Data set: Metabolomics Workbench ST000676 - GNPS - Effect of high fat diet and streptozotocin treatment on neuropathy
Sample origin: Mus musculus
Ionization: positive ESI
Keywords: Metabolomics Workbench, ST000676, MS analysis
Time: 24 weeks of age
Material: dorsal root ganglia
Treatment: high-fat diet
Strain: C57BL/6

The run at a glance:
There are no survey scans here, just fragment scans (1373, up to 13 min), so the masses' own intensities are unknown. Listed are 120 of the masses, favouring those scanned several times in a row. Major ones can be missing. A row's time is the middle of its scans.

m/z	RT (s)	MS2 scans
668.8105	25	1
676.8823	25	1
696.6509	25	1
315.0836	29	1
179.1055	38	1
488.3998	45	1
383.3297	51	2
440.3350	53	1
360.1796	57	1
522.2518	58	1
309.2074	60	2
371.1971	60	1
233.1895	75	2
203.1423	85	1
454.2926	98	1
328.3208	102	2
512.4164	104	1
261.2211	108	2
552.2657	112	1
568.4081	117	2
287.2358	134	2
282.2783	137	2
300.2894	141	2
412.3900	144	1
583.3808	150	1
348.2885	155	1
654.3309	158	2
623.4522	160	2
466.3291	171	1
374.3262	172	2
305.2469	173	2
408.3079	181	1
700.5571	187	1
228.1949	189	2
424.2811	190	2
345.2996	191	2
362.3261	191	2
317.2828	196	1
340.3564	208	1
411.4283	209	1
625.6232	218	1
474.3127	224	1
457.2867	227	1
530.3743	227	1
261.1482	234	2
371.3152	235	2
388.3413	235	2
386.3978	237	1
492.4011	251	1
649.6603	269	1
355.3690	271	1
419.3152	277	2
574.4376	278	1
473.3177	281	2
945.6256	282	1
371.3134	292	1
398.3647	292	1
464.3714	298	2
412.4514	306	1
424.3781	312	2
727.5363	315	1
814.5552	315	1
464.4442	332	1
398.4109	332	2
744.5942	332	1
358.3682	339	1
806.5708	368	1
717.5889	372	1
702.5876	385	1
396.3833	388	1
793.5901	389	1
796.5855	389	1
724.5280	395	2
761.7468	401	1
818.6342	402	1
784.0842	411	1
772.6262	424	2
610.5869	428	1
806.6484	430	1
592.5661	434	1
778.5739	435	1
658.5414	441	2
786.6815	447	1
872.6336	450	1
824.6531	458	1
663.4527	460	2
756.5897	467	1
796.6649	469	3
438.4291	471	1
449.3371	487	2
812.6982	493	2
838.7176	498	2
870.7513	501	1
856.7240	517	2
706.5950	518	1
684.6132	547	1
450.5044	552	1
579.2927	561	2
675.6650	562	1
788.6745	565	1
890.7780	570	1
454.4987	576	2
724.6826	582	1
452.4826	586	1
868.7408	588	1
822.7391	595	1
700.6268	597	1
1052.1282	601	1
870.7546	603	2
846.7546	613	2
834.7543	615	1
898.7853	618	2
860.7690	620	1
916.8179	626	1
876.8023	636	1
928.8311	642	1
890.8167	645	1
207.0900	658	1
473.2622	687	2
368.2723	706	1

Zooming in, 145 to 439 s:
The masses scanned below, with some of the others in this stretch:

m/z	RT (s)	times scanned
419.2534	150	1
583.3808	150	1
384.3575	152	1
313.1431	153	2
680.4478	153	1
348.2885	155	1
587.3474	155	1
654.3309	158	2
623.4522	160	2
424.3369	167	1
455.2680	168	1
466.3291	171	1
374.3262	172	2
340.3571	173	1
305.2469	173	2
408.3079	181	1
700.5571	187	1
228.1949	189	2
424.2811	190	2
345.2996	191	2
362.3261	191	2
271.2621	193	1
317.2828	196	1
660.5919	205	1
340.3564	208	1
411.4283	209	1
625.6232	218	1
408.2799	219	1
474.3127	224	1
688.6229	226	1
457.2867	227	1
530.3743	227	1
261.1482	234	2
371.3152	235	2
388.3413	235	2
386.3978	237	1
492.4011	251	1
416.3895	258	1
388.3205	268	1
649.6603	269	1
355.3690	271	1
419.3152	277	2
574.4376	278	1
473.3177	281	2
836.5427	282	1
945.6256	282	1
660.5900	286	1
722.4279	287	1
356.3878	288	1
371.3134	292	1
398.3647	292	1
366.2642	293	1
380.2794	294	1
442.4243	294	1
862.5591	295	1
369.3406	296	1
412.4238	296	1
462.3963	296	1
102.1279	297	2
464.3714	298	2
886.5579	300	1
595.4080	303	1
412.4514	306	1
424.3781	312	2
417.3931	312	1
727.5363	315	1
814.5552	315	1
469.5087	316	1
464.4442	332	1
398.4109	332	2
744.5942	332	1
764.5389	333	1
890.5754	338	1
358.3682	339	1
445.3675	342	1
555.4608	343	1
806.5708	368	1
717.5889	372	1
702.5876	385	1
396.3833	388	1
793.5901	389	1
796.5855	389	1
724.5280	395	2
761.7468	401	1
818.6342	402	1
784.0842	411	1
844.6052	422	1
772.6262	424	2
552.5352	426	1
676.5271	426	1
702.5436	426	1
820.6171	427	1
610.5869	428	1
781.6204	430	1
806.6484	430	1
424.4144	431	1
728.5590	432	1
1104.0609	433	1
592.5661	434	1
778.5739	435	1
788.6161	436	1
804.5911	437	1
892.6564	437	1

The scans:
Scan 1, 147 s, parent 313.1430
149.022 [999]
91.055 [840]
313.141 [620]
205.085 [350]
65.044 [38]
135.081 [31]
Tentative composition C19H21O4+. Another ion of the same compound would help confirm this.
Annotated peaks: 91.055 = C7H7+ | 149.022 = C8H5O3+ | 313.141 = C19H21O4+ (precursor)

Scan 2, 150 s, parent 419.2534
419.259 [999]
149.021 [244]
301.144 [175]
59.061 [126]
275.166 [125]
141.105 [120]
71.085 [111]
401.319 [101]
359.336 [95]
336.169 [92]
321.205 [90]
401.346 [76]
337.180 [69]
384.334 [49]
Fragments with one fitting formula: 71.085 C5H11+, 59.061 C2H7N2+.

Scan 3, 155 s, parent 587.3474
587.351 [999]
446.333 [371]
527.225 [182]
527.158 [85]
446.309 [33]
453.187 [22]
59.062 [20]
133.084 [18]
Likely formula C31H52N2O5S ([M+Na]+, ion C31H52N2NaO5S+). Another ion of the same compound would help confirm this.
Annotated peaks: 446.309 = C27H44NO2S+ | 446.333 = C27H46N2OS+• | 587.351 = C31H52N2NaO5S+ (precursor)

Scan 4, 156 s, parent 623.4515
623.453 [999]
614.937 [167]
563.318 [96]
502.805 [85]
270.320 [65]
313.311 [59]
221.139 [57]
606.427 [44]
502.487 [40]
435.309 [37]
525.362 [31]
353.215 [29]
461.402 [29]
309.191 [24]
Losses from the precursor: NH3 to 606.427, C6H10O5 to 461.402.

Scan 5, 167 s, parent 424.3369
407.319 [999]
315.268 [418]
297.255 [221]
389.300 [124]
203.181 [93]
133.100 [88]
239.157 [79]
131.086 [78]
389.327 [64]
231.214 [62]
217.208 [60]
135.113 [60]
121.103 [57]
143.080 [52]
Losses from the precursor: H2O + NH3 to 389.300. Fragments with one fitting formula: 135.113 C5H15N2O2+, 131.086 C10H11+.

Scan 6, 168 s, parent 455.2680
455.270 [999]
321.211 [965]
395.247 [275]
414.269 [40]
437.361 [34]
Losses from the precursor: C2H4O2 to 395.247. Formula candidates: C30H35N2O2+ 0.10.

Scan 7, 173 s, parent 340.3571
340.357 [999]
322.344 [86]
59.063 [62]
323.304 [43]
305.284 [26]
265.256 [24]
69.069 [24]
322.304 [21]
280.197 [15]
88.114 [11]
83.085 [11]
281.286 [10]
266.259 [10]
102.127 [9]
Tentative composition C22H46NO+.

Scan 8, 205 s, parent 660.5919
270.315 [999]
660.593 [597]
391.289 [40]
Formula candidates: C42H78NO4+ 0.50; C39H82NO4S+ 0.09.

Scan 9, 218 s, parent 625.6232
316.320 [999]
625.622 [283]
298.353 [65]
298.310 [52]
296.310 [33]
Formula candidates: C39H81N2O3+ 0.63. If right, neutral C39H80N2O3, [M+H]+. Under C39H81N2O3+: fragment formulas: 316.320 C19H42NO2+, 298.310 C19H40NO+.

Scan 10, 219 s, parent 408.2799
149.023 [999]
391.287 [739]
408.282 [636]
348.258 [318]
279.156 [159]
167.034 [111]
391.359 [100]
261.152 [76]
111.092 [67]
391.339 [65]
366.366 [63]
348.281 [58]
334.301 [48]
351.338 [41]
Losses from the precursor: C2H4O2 to 348.258. Fragments with one fitting formula: 111.092 C6H11N2+.

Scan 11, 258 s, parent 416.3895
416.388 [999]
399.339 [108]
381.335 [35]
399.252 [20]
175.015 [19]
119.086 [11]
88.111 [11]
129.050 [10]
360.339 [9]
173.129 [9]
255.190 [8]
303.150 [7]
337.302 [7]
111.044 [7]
Fragments with one fitting formula: 119.086 C9H11+, 88.111 C5H14N+.

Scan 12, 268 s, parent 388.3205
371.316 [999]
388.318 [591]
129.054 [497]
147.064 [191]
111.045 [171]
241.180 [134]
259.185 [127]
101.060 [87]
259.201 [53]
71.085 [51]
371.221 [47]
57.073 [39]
Fragments with one fitting formula: 101.060 C5H9O2+, 71.085 C5H11+.

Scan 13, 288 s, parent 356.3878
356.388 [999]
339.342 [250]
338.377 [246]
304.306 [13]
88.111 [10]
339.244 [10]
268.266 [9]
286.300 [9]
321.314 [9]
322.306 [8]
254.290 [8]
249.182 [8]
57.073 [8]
Tentative composition C23H50NO+. This scan alone may not settle the call.

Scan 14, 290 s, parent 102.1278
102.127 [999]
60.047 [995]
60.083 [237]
Tentative composition C6H16N+.

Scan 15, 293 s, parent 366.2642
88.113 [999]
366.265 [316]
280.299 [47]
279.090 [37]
Tentative composition C21H36NO4+.

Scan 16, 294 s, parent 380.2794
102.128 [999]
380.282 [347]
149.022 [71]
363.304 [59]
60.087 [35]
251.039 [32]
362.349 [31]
Fragments with one fitting formula: 102.128 C6H16N+. Formula candidates: C22H38NO4+ 0.17.

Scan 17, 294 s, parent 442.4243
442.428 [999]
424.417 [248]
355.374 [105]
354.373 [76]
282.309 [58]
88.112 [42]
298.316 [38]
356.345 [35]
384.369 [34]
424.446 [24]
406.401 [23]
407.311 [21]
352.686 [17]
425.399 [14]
Probably Cer 27:0;O2, C27H55NO3, as [M+H]+. This scan alone may not settle the call.
Annotated peaks: 88.112 = C5H14N+ | 354.373 = C23H48NO+ (loss of C4H8O2) | 356.345 = C26H44+• | 424.417 = C27H54NO2+ (loss of H2O) | 425.399 = C27H53O3+ (loss of NH3) | 442.428 = C27H56NO3+ (precursor)

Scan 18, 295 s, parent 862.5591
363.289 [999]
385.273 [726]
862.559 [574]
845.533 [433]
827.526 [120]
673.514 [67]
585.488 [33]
Tentative composition C48H81NO10P+.
Annotated peaks: 363.289 = C23H39O3+ | 827.526 = C48H76O9P+ (loss of H2O + NH3) | 845.533 = C48H78O10P+ (loss of NH3) | 862.559 = C48H81NO10P+ (precursor)

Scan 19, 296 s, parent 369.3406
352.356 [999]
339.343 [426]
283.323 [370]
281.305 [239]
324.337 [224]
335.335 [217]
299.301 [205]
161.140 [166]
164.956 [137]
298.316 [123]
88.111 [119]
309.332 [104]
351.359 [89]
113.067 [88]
Fragments with one fitting formula: 161.140 C6H17N4O+.

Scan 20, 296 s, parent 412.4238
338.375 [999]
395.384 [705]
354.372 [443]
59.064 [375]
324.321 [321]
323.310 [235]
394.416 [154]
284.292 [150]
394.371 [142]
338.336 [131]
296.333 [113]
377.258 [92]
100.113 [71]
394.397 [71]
Fragments with one fitting formula: 100.113 C6H14N+.

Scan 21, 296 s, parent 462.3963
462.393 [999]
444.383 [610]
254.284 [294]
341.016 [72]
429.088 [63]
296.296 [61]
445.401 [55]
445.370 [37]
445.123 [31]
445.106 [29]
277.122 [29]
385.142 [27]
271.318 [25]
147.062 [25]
Likely formula C29H51NO3 ([M+H]+, ion C29H52NO3+).
Annotated peaks: 254.284 = C17H36N+ | 296.296 = C19H38NO+ | 444.383 = C29H50NO2+ (loss of H2O) | 445.370 = C29H49O3+ (loss of NH3) | 462.393 = C29H52NO3+ (precursor)

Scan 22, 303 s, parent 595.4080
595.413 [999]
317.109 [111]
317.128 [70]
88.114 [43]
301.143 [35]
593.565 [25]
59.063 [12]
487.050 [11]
Tentative composition C31H60N2NaO5S+. Another ion of the same compound would help confirm this.

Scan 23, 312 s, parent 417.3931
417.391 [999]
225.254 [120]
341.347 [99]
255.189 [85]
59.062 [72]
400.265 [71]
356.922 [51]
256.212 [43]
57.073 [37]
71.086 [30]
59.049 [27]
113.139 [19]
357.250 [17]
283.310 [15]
Fragments with one fitting formula: 71.086 C5H11+, 59.049 C3H7O+.

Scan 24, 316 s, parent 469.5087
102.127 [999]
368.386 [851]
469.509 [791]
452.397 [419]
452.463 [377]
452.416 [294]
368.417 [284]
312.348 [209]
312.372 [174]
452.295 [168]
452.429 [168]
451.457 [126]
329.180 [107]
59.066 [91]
Fragments with one fitting formula: 102.127 C6H16N+.

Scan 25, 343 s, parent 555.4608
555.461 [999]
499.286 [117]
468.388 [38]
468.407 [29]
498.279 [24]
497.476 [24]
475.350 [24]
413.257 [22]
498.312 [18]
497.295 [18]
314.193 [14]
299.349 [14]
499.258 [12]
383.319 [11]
Tentative composition C31H64NaO6+. Another ion of the same compound would help confirm this.

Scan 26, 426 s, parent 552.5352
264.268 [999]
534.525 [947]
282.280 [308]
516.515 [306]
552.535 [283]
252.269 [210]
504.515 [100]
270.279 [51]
ceramide; Cer 18:1;O2/17:0; C35H69NO3; [M+H]+.
Annotated peaks: 252.269 = C17H34N+ | 264.268 = C18H34N+ | 270.279 = C17H36NO+ | 282.280 = C18H36NO+ | 504.515 = C34H66NO+ (loss of CH4O2) | 516.515 = C35H66NO+ (loss of 2 H2O) | 534.525 = C35H68NO2+ (loss of H2O) | 552.535 = C35H70NO3+ (precursor)

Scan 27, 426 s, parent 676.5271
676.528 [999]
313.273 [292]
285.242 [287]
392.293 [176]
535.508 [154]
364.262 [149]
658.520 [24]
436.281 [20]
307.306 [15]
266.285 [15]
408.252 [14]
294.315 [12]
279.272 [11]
Likely formula C37H74NO7P ([M+H]+, ion C37H75NO7P+).
Annotated peaks: 266.285 = C18H36N+ | 285.242 = C17H33O3+ | 294.315 = C20H40N+ | 313.273 = C19H37O3+ | 392.293 = C20H43NO4P+ | 408.252 = C19H39NO6P+ | 436.281 = C21H43NO6P+ | 535.508 = C35H67O3+ | 658.520 = C37H73NO6P+ (loss of H2O) | 676.528 = C37H75NO7P+ (precursor)

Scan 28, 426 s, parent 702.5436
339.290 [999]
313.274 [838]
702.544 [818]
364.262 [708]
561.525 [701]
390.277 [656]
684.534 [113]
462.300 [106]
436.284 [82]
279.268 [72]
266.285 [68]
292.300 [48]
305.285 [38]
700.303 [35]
Likely formula C39H76NO7P ([M+H]+, ion C39H77NO7P+).
Annotated peaks: 266.285 = C18H36N+ | 279.268 = C19H35O+ | 292.300 = C20H38N+ | 313.274 = C19H37O3+ | 339.290 = C21H39O3+ | 390.277 = C20H41NO4P+ | 436.284 = C21H43NO6P+ | 462.300 = C23H45NO6P+ | 561.525 = C37H69O3+ | 684.534 = C39H75NO6P+ (loss of H2O) | 702.544 = C39H77NO7P+ (precursor)

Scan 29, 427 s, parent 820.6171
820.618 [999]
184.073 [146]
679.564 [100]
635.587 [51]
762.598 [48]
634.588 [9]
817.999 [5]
Level 3: PC O-40:6 | C48H86NO7P | [M+H]+.
Annotated peaks: 184.073 = C5H15NO4P+ | 634.588 = C37H81NO4P+ | 820.618 = C48H87NO7P+ (precursor)

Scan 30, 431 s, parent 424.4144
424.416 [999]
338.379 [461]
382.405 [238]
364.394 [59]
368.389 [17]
Tentative composition C27H54NO2+.
Annotated peaks: 338.379 = C23H48N+ (loss of C4H6O2) | 364.394 = C25H50N+ (loss of C2H4O2) | 382.405 = C25H52NO+ (loss of C2H2O) | 424.416 = C27H54NO2+ (precursor)

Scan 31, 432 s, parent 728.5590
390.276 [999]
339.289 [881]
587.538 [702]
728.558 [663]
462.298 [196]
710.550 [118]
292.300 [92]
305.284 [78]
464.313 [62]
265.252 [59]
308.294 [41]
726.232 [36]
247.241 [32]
Likely formula C41H78NO7P ([M+H]+, ion C41H79NO7P+).
Annotated peaks: 265.252 = C18H33O+ | 292.300 = C20H38N+ | 305.284 = C21H37O+ | 308.294 = C20H38NO+ | 339.289 = C21H39O3+ | 390.276 = C20H41NO4P+ | 462.298 = C23H45NO6P+ | 464.313 = C23H47NO6P+ | 587.538 = C39H71O3+ | 710.550 = C41H77NO6P+ (loss of H2O) | 728.558 = C41H79NO7P+ (precursor)

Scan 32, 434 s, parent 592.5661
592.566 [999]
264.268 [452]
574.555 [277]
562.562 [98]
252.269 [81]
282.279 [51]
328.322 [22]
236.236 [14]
The fragments point to ceramide: Cer 18:1;O2/20:1, C38H73NO3, [M+H]+.
Annotated peaks: 252.269 = C17H34N+ | 264.268 = C18H34N+ | 282.279 = C18H36NO+ | 328.322 = C20H42NO2+ | 574.555 = C38H72NO2+ (loss of H2O) | 592.566 = C38H74NO3+ (precursor)

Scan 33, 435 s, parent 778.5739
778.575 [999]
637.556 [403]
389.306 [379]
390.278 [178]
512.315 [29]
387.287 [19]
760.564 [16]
Likely formula C45H80NO7P ([M+H]+, ion C45H81NO7P+).
Annotated peaks: 387.287 = C25H39O3+ | 389.306 = C25H41O3+ | 512.315 = C27H47NO6P+ | 637.556 = C43H73O3+ | 778.575 = C45H81NO7P+ (precursor)

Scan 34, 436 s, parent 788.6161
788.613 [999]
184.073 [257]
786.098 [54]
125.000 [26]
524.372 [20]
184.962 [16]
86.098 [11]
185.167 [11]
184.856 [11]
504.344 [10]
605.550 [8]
[M+H]+ of PC 36:1, C44H86NO8P (rule-based lipid annotation). Sum composition; the individual chains are not resolved.
Annotated peaks: 125.000 = C2H6O4P+ | 184.073 = C5H15NO4P+ | 524.372 = C26H55NO7P+ | 788.613 = C44H87NO8P+ (precursor)

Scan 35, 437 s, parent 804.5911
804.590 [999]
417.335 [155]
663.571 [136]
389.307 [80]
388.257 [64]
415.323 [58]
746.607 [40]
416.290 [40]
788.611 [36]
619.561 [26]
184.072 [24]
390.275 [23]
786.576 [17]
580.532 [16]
The ion is C47H83NO7P+.
Annotated peaks: 389.307 = C25H41O3+ | 390.275 = C20H41NO4P+ | 416.290 = C22H43NO4P+ | 417.335 = C27H45O3+ | 580.532 = C36H70NO4+ | 663.571 = C45H75O3+ | 786.576 = C47H81NO6P+ (loss of H2O) | 804.590 = C47H83NO7P+ (precursor)

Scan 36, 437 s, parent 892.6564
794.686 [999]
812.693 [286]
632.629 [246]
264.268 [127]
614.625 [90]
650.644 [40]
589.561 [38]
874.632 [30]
Likely formula C48H93NO11S ([M+H]+, ion C48H94NO11S+).
Annotated peaks: 264.268 = C18H34N+ | 614.625 = C42H80NO+ | 794.686 = C48H92NO7+ (loss of H2O4S) | 812.693 = C48H94NO8+ (loss of SO3)

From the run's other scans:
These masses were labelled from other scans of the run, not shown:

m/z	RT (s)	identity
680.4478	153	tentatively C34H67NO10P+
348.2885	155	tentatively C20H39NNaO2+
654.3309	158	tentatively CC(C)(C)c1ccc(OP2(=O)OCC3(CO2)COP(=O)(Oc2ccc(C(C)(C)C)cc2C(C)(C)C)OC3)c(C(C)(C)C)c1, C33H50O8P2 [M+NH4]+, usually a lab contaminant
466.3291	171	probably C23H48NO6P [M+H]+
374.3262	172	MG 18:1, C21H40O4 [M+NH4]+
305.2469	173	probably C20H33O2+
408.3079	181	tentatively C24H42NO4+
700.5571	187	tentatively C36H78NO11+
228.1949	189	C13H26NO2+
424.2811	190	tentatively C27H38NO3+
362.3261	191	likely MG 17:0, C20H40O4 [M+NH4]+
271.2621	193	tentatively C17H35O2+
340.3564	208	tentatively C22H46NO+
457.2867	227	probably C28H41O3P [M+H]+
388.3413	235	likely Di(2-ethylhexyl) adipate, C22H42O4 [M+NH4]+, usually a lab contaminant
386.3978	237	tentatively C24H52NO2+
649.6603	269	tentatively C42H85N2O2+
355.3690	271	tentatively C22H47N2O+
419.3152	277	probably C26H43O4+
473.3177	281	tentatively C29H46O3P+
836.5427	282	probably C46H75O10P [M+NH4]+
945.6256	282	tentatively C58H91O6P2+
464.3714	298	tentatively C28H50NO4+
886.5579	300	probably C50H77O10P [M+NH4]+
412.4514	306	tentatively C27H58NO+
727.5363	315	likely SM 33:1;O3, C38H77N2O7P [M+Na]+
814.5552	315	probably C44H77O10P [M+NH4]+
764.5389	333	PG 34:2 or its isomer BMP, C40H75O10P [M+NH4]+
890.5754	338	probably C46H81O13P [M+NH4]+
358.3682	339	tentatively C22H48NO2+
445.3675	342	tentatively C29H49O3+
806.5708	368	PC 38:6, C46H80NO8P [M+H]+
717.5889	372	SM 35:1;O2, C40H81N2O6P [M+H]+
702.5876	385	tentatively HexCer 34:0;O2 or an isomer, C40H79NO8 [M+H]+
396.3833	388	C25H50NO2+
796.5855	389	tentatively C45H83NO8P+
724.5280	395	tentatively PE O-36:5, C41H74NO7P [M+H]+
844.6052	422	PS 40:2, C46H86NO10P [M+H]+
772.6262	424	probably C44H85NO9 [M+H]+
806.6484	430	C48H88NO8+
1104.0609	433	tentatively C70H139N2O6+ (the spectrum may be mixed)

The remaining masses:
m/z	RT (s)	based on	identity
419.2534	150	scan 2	not assigned
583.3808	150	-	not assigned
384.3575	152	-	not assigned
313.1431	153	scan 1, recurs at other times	tentatively C19H21O4+ (perhaps background, or a peak's tail)
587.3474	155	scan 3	probably C31H52N2O5S [M+Na]+
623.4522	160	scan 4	not assigned
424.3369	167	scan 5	not assigned
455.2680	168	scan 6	not assigned
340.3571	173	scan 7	tentatively C22H46NO+
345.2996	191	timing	probably [M+H]+ of the molecule that gives 362.3261 (likely MG 17:0)
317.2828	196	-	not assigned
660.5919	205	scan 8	not assigned
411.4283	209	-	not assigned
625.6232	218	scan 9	not assigned
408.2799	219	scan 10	not assigned
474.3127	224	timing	probably [M+NH4]+ of the molecule that gives 457.2867 (C28H41O3P)
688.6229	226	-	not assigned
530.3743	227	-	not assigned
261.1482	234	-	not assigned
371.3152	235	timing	probably [M+H]+ of the molecule that gives 388.3413 (likely Di(2-ethylhexyl) adipate), usually a lab contaminant
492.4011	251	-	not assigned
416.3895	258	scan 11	not assigned
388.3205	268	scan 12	not assigned
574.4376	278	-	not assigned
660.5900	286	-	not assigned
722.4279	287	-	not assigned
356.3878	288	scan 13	tentatively C23H50NO+
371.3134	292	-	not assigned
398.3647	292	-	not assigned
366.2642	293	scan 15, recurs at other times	tentatively C21H36NO4+ (perhaps background, or a peak's tail)
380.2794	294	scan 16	not assigned
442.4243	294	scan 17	likely Cer 27:0;O2, C27H55NO3 [M+H]+
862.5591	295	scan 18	tentatively C48H81NO10P+
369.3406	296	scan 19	not assigned
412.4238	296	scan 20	not assigned
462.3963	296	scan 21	probably C29H51NO3 [M+H]+
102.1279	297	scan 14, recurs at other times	tentatively C6H16N+ (perhaps background, or a peak's tail)
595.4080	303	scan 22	tentatively C31H60N2NaO5S+
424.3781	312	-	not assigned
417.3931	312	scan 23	not assigned
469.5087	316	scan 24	not assigned
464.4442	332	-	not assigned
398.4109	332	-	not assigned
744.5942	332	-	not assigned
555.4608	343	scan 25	tentatively C31H64NaO6+
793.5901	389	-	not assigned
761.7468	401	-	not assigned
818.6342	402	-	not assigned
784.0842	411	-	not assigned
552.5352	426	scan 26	Cer 18:1;O2/17:0, C35H69NO3 [M+H]+
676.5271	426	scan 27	probably C37H74NO7P [M+H]+
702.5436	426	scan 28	probably C39H76NO7P [M+H]+
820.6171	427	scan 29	PC O-40:6, C48H86NO7P [M+H]+
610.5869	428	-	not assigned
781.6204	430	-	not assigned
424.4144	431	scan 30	tentatively C27H54NO2+
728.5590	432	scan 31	probably C41H78NO7P [M+H]+
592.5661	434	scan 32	Cer 18:1;O2/20:1, C38H73NO3 [M+H]+
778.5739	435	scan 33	probably C45H80NO7P [M+H]+
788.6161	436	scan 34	PC 36:1, C44H86NO8P [M+H]+
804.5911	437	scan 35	C47H83NO7P+
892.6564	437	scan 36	probably C48H93NO11S [M+H]+

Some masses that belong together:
- At 191 s, 2 masses probably come from one molecule, likely MG 17:0 (C20H40O4): 362.3261 [M+NH4]+ and 345.2996 [M+H]+.
- At 227 s, 2 masses probably come from one molecule, C28H41O3P: 457.2867 [M+H]+ and 474.3127 [M+NH4]+.
- At 235 s, 2 masses probably come from one molecule, likely Di(2-ethylhexyl) adipate (C22H42O4), usually a lab contaminant: 388.3413 [M+NH4]+ and 371.3152 [M+H]+.